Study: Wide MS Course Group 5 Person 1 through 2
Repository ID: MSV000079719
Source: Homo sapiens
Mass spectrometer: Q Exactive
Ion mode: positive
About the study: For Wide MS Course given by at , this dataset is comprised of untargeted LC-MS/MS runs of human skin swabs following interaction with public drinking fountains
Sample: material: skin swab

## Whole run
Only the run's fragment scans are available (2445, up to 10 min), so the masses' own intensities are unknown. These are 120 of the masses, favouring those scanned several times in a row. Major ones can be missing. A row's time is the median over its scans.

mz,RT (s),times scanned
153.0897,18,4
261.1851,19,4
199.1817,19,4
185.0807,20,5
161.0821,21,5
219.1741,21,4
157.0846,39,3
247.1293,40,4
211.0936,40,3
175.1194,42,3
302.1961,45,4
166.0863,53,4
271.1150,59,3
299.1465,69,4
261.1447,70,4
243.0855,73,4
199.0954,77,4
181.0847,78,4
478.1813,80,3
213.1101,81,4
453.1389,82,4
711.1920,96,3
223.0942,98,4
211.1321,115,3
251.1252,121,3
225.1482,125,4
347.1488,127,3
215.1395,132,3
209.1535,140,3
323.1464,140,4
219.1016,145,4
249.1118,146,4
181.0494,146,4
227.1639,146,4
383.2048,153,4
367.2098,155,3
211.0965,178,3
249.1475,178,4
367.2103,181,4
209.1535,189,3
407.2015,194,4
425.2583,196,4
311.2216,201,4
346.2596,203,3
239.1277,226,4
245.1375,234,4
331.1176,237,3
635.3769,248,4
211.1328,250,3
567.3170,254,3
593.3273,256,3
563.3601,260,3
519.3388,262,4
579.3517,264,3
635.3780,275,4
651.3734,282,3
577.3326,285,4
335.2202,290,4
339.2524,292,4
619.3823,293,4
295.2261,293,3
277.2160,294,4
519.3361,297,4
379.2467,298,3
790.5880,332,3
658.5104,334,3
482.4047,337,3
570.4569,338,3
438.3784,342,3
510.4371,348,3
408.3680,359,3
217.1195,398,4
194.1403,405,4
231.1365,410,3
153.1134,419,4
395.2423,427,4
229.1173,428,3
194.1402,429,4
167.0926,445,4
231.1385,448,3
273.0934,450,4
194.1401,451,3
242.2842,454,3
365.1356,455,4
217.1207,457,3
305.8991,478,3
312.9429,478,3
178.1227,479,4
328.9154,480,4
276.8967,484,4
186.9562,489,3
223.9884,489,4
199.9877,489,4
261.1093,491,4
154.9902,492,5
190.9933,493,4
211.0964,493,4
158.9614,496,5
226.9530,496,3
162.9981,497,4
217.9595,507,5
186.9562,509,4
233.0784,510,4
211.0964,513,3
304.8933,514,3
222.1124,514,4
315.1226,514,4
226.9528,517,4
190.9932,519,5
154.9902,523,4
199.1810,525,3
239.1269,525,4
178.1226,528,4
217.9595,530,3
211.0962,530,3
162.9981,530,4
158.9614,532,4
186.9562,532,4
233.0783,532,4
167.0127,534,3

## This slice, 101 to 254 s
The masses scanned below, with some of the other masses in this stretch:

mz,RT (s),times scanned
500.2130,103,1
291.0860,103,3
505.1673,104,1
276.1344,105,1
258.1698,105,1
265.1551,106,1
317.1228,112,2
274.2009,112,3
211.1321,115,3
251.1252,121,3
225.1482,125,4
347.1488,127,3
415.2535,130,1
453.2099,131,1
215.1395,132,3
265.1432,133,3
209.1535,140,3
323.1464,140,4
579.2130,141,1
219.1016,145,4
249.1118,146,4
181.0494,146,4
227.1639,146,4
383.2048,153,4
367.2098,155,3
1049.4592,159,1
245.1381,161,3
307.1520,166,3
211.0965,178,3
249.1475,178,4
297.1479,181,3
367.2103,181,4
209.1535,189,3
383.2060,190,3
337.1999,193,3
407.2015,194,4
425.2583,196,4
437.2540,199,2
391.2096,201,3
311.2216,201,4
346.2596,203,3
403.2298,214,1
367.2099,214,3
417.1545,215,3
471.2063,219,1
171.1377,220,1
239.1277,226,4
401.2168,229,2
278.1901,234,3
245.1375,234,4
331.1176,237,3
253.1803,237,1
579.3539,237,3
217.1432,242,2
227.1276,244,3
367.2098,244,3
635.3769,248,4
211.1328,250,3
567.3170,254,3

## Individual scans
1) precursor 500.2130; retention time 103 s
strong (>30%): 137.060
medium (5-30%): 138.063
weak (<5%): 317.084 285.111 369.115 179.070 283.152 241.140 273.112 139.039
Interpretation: Likely formula C23H30O11 ([M+NH4]+, ion C23H34NO11+). Confidence 0.99.
Ranked candidates for C23H30O11 [M+NH4]+:
Hovetrichoside A, COc1cc(C(CO)C(OC2OC(CO)C(O)C(O)C2O)c2ccc(O)c(OC)c2)ccc1O 0.12
COc1cc(C(CO)C(O)c2ccc(OC3OC(CO)C(O)C(O)C3O)c(OC)c2)ccc1O 0.11
not listed 0.77
Assigned peaks:
137.060 C8H9O2+

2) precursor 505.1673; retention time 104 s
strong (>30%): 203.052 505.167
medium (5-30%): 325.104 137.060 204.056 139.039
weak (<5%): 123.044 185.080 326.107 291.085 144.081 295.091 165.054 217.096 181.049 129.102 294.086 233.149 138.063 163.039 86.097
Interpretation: Elutes with scan 1, and the two masses fit one molecule, C23H30O11, as [M+NH4]+ there and [M+Na]+ here. Tentative: Hovetrichoside A (C23H30O11, [M+Na]+), c1(C(OC2OC(CO)C(O)C(O)C2O)C(CO)c2ccc(O)c(OC)c2)ccc(O)c(OC)c1, or a close isomer. Compound class: Stilbenes.
Assigned peaks:
137.060 C8H9O2+
203.052 C6H12NaO6+
325.104 C17H18NaO5+
505.167 C23H30NaO11+ precursor

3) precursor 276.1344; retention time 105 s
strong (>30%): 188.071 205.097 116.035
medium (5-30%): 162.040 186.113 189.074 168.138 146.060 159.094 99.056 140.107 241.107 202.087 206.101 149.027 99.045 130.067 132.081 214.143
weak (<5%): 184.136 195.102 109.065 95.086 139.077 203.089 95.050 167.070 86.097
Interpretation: Formula candidates: C14H18N3O3+, score 0.56. If right, neutral C14H17N3O3, [M+H]+. Assuming C14H18N3O3+: fragment formulas: 205.097 C11H13N2O2+, 202.087 C12H12NO2+, 195.102 C11H15O3+, 188.071 C11H10NO2+, 167.070 C9H11O3+, 146.060 C9H8NO+, 140.107 C8H14NO+, 132.081 C9H10N+, 116.035 C4H6NO3+, 109.065 C7H9O+, 99.056 C4H7N2O+, 99.045 C5H7O2+, 95.086 C7H11+, 95.050 C6H7O+, 86.097 C5H12N+.

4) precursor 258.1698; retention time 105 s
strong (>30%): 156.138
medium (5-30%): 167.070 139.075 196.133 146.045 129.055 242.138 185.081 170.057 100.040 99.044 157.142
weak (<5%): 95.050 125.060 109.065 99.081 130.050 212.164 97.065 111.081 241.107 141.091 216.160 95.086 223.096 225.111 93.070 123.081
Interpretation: Best ion formula, uncertain: C13H24NO4+. Confidence 0.77.
Assigned peaks:
95.050 C6H7O+
97.065 C6H9O+
99.044 C5H7O2+
99.081 C6H11O+
109.065 C7H9O+
111.081 C7H11O+
125.060 C7H9O2+
129.055 C6H9O3+
139.075 C8H11O2+
156.138 C9H18NO+
185.081 C9H13O4+ loss of C4H11N
196.133 C11H18NO2+ loss of C2H6O2
212.164 C12H22NO2+ loss of CH2O2
242.138 C12H20NO4+ loss of CH4

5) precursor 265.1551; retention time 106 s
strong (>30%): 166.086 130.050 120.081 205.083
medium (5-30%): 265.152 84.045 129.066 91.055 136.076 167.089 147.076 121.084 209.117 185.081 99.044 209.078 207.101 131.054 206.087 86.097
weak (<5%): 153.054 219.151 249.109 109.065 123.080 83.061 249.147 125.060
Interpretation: Best ion formula, uncertain: C14H21N2O3+. A better scan would help confirm this. Confidence 0.68.
Assigned peaks:
84.045 C4H6NO+
86.097 C5H12N+
91.055 C7H7+
99.044 C5H7O2+
109.065 C7H9O+
120.081 C8H10N+
129.066 C5H9N2O2+
130.050 C5H8NO3+
136.076 C8H10NO+
147.076 C5H11N2O3+
153.054 C8H9O3+
166.086 C9H12NO2+ loss of C5H9NO
207.101 C12H15O3+ loss of C2H6N2
209.117 C12H17O3+ loss of C2H4N2

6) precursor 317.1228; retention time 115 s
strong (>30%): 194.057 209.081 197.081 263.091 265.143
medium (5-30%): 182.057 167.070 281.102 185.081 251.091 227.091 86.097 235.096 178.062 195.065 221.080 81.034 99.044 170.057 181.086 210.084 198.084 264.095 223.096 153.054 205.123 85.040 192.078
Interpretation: Neutral losses: 2 H2O to 281.102, 3 H2O to 263.091, C5H8O4 to 185.081. Low-mass fragments fit 99.044 C5H7O2+, 86.097 C5H12N+, 85.040 C3H5N2O+, 81.034 C5H5O+.

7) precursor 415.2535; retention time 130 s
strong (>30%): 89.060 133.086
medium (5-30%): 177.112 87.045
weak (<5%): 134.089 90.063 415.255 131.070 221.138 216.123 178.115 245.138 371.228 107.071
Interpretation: Level 3: C18H38O10 | [M+H]+ | Nonaethylene glycol or isomer | OCCOCCOCCOCCOCCOCCOCCOCCOCCO. Belongs to Organooxygen compounds.
Assigned peaks:
87.045 C4H7O2+
89.060 C4H9O2+
107.071 C4H11O3+
131.070 C6H11O3+
133.086 C6H13O3+
177.112 C8H17O4+
221.138 C10H21O5+
371.228 C16H35O9+ loss of C2H4O
415.255 C18H39O10+ precursor

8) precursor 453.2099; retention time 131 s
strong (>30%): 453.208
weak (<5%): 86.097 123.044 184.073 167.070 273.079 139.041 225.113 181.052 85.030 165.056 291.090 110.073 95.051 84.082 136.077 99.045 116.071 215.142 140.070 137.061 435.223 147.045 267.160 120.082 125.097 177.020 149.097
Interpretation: Elutes with scan 7, and together they fit one molecule, C18H38O10, as [M+H]+ there and [M+K]+ here. Going by this scan only: Low-mass fragments fit 123.044 C7H7O2+, 116.071 C5H10NO2+, 86.097 C5H12N+.

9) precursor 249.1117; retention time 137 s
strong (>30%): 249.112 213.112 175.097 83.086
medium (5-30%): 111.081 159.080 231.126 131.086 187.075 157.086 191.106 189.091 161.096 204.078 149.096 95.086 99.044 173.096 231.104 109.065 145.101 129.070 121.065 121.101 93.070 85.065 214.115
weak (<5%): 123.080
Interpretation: Ion formula C14H17O4+; adduct and structure open. Confidence 0.94.
Assigned peaks:
83.086 C6H11+
85.065 C5H9O+
93.070 C7H9+
95.086 C7H11+
99.044 C5H7O2+
109.065 C7H9O+
111.081 C7H11O+
121.065 C8H9O+
121.101 C9H13+
129.070 C10H9+
131.086 C10H11+
145.101 C11H13+
149.096 C10H13O+
157.086 C8H13O3+ loss of C6H4O
159.080 C11H11O+ loss of C3H6O3
161.096 C11H13O+ loss of C3H4O3
173.096 C12H13O+ loss of C2H4O3
187.075 C12H11O2+ loss of C2H6O2
189.091 C12H13O2+ loss of C2H4O2
204.078 C12H12O3+•
249.112 C14H17O4+ precursor

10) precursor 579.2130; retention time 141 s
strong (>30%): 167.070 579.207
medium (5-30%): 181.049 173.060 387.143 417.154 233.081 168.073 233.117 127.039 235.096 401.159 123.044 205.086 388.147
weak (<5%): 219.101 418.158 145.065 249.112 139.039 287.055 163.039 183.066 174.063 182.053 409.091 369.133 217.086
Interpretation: Low-mass fragments fit 127.039 C6H7O3+, 123.044 C7H7O2+. Formula candidates: C34H31N2O7+, score 0.12.

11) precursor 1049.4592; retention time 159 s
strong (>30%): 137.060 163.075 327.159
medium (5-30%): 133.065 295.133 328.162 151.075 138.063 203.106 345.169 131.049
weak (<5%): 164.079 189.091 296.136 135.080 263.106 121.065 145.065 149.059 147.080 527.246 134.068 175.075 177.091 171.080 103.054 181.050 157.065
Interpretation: Best ion formula, uncertain: C52H73O22+. Confidence 0.89.
Assigned peaks:
131.049 C9H7O+
133.065 C9H9O+
137.060 C8H9O2+
151.075 C9H11O2+
163.075 C10H11O2+
189.091 C12H13O2+
203.106 C13H15O2+
295.133 C19H19O3+
327.159 C20H23O4+
345.169 C20H25O5+

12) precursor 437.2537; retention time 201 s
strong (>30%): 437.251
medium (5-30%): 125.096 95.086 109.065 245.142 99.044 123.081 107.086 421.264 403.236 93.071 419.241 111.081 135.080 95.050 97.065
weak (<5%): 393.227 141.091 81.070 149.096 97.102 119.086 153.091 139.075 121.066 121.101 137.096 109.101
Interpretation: Formula candidates: C24H37O7+, score 0.87. If right, neutral C24H36O7, [M+H]+. Assuming C24H37O7+: assigned ions: 419.241 C24H35O6+, 393.227 C22H33O6+, 153.091 C9H13O2+, 149.096 C10H13O+, 141.091 C8H13O2+, 139.075 C8H11O2+, 137.096 C9H13O+, 135.080 C9H11O+, 121.101 C9H13+, 119.086 C9H11+, 111.081 C7H11O+, 109.101 C8H13+, 109.065 C7H9O+, 107.086 C8H11+, 99.044 C5H7O2+, 97.102 C7H13+, 97.065 C6H9O+, 95.086 C7H11+, 95.050 C6H7O+, 81.070 C6H9+.

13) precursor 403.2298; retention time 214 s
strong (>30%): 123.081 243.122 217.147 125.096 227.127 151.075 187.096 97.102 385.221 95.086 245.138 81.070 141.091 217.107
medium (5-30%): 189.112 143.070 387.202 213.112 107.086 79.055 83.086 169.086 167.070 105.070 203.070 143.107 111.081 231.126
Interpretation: Neutral losses: H2O to 385.221. Low-mass fragments fit 111.081 C7H11O+, 107.086 C8H11+, 105.070 C8H9+, 97.102 C7H13+, 95.086 C7H11+, 83.086 C6H11+, 81.070 C6H9+, 79.055 C6H7+.

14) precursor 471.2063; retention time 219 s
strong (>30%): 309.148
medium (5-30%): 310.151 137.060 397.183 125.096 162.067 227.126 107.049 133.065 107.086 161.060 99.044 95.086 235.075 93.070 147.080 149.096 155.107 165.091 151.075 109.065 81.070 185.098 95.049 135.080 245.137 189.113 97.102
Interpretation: Low-mass fragments fit 155.107 C9H15O2+, 109.065 C7H9O+, 107.086 C8H11+, 107.049 C7H7O+, 99.044 C5H7O2+, 97.102 C7H13+, 95.086 C7H11+, 95.049 C6H7O+, 93.070 C7H9+, 81.070 C6H9+.

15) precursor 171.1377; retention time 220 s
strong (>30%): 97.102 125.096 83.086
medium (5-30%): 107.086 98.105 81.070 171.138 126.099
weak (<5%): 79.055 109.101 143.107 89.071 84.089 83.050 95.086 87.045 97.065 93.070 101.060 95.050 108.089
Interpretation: A weak lead: FA 8:1 ethyl ester, C10H18O2, [M+H]+. Confidence 0.70.
Assigned peaks:
79.055 C6H7+
81.070 C6H9+ loss of C4H10O2
83.086 C6H11+ loss of C4H8O2
97.102 C7H13+ loss of C3H6O2
107.086 C8H11+
109.101 C8H13+ loss of C2H6O2
171.138 C10H19O2+ precursor

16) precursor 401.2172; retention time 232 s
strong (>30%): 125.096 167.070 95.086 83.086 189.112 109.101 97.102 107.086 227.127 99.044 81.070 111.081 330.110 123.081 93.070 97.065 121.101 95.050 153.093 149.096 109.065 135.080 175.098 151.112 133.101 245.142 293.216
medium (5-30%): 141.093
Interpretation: Best ion formula, uncertain: C20H33O8+. Confidence 0.81.
Assigned peaks:
81.070 C6H9+
83.086 C6H11+
93.070 C7H9+
95.050 C6H7O+
95.086 C7H11+
97.065 C6H9O+
97.102 C7H13+
99.044 C5H7O2+
107.086 C8H11+
109.065 C7H9O+
109.101 C8H13+
111.081 C7H11O+
121.101 C9H13+
133.101 C10H13+
135.080 C9H11O+
149.096 C10H13O+
151.112 C10H15O+
167.070 C9H11O3+
189.112 C9H17O4+
227.127 C12H19O4+

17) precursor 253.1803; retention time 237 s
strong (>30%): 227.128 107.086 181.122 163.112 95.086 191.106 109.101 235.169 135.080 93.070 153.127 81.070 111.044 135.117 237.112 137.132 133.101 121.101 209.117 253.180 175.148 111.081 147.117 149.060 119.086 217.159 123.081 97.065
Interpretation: Ion formula C15H25O3+; adduct and structure open. Confidence 1.00.
Assigned peaks:
81.070 C6H9+
93.070 C7H9+
95.086 C7H11+
97.065 C6H9O+
107.086 C8H11+
109.101 C8H13+
111.044 C6H7O2+
111.081 C7H11O+
119.086 C9H11+
121.101 C9H13+
133.101 C10H13+
135.080 C9H11O+
135.117 C10H15+
137.132 C10H17+
147.117 C11H15+
153.127 C10H17O+
163.112 C11H15O+ loss of C4H10O2
175.148 C13H19+ loss of C2H6O3
181.122 C11H17O2+ loss of C4H8O
191.106 C12H15O2+
209.117 C12H17O3+ loss of C3H8
217.159 C15H21O+ loss of 2 H2O
235.169 C15H23O2+ loss of H2O
253.180 C15H25O3+ precursor

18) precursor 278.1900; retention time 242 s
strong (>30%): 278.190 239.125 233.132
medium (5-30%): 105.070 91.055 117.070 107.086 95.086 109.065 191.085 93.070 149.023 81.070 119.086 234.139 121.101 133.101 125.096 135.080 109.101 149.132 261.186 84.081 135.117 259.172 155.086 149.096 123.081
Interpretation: Best ion formula, uncertain: C20H24N+. Confidence 0.86.
Assigned peaks:
81.070 C6H9+
84.081 C5H10N+
91.055 C7H7+
93.070 C7H9+
95.086 C7H11+
105.070 C8H9+
107.086 C8H11+
109.101 C8H13+
117.070 C9H9+
119.086 C9H11+
121.101 C9H13+
133.101 C10H13+
135.117 C10H15+
149.132 C11H17+
155.086 C12H11+
191.085 C15H11+ loss of C5H13N
233.132 C18H17+ loss of C2H7N
278.190 C20H24N+ precursor

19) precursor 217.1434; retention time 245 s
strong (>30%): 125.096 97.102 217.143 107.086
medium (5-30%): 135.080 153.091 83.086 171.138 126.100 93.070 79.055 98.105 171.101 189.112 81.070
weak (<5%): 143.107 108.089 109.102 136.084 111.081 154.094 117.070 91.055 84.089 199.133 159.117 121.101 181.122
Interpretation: Ion formula C11H21O4+; adduct and structure open. Confidence 1.00.
Assigned peaks:
79.055 C6H7+
81.070 C6H9+
83.086 C6H11+
93.070 C7H9+
97.102 C7H13+
107.086 C8H11+
135.080 C9H11O+
143.107 C8H15O2+ loss of C3H6O2
153.091 C9H13O2+
171.101 C9H15O3+ loss of C2H6O
171.138 C10H19O2+ loss of CH2O2
189.112 C9H17O4+ loss of C2H4
217.143 C11H21O4+ precursor

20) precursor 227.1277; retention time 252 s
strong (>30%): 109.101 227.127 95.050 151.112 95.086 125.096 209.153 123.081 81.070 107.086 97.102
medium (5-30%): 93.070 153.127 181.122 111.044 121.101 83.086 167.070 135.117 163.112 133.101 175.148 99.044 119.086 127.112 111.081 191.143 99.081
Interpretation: Ion formula C12H19O4+; adduct and structure open. Confidence 0.99.
Assigned peaks:
81.070 C6H9+
83.086 C6H11+
93.070 C7H9+
95.050 C6H7O+
95.086 C7H11+
97.102 C7H13+
99.044 C5H7O2+
99.081 C6H11O+
107.086 C8H11+
109.101 C8H13+
111.044 C6H7O2+
111.081 C7H11O+
119.086 C9H11+
121.101 C9H13+
127.112 C8H15O+
133.101 C10H13+ loss of C2H6O4
135.117 C10H15+ loss of C2H4O4
151.112 C10H15O+ loss of C2H4O3
153.127 C10H17O+ loss of C2H2O3
163.112 C11H15O+ loss of CH2O2 + H2O
167.070 C9H11O3+ loss of C3H8O
181.122 C11H17O2+ loss of CH2O2
227.127 C12H19O4+ precursor

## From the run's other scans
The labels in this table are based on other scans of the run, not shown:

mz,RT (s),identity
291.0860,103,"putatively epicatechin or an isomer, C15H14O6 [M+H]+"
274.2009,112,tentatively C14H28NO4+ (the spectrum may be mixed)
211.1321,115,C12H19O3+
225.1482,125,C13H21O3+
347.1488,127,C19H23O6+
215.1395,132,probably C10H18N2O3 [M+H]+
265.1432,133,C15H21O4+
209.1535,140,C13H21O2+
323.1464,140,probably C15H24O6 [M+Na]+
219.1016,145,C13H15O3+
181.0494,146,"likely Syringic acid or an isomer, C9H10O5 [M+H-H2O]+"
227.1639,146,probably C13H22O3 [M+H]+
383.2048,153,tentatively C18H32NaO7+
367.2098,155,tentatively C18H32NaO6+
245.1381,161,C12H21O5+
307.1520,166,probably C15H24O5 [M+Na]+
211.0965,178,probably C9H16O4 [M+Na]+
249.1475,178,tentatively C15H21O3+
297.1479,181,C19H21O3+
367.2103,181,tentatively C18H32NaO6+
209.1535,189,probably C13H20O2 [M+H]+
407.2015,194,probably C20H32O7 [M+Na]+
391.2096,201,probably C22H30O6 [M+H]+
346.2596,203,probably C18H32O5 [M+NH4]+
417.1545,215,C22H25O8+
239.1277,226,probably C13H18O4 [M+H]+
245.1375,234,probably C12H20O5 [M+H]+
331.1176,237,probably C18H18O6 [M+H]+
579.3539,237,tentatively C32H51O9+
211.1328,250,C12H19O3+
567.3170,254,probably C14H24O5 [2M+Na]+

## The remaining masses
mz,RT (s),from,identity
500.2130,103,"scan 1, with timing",probably [M+NH4]+ of the molecule that gives 505.1673 (tentatively Hovetrichoside A or an isomer)
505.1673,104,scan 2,"tentatively Hovetrichoside A or an isomer, C23H30O11 [M+Na]+"
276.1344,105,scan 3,unassigned
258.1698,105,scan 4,tentatively C13H24NO4+
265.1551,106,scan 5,tentatively C14H21N2O3+
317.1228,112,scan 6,unassigned
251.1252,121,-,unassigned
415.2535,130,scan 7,"tentatively Nonaethylene glycol or an isomer, C18H38O10 [M+H]+, usually a lab contaminant"
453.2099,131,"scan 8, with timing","probably [M+K]+ of the molecule that gives 415.2535 (tentatively Nonaethylene glycol or an isomer), usually a lab contaminant"
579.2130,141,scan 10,unassigned
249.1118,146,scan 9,C14H17O4+
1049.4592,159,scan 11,tentatively C52H73O22+
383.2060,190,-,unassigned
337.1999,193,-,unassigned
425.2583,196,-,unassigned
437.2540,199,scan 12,unassigned
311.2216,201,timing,probably [M+H-H2O]+ of the molecule that gives 346.2596 (C18H32O5)
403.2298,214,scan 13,unassigned
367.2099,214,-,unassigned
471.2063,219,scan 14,unassigned
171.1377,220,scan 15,"tentatively FA 8:1 ethyl ester, C10H18O2 [M+H]+"
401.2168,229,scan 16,tentatively C20H33O8+
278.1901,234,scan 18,tentatively C20H24N+
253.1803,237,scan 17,C15H25O3+
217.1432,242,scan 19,C11H21O4+
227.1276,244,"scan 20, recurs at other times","C12H19O4+ (perhaps background, or a peak's tail)"
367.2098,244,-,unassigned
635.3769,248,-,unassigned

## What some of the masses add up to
- At 104 s, 2 masses probably come from one molecule, tentatively Hovetrichoside A or an isomer (C23H30O11): 505.1673 [M+Na]+ and 500.2130 [M+NH4]+.
- At 130 s, 2 masses probably come from one molecule, tentatively Nonaethylene glycol or an isomer (C18H38O10), usually a lab contaminant: 415.2535 [M+H]+ and 453.2099 [M+K]+.
- At 203 s, 2 masses probably come from one molecule, C18H32O5: 346.2596 [M+NH4]+ and 311.2216 [M+H-H2O]+.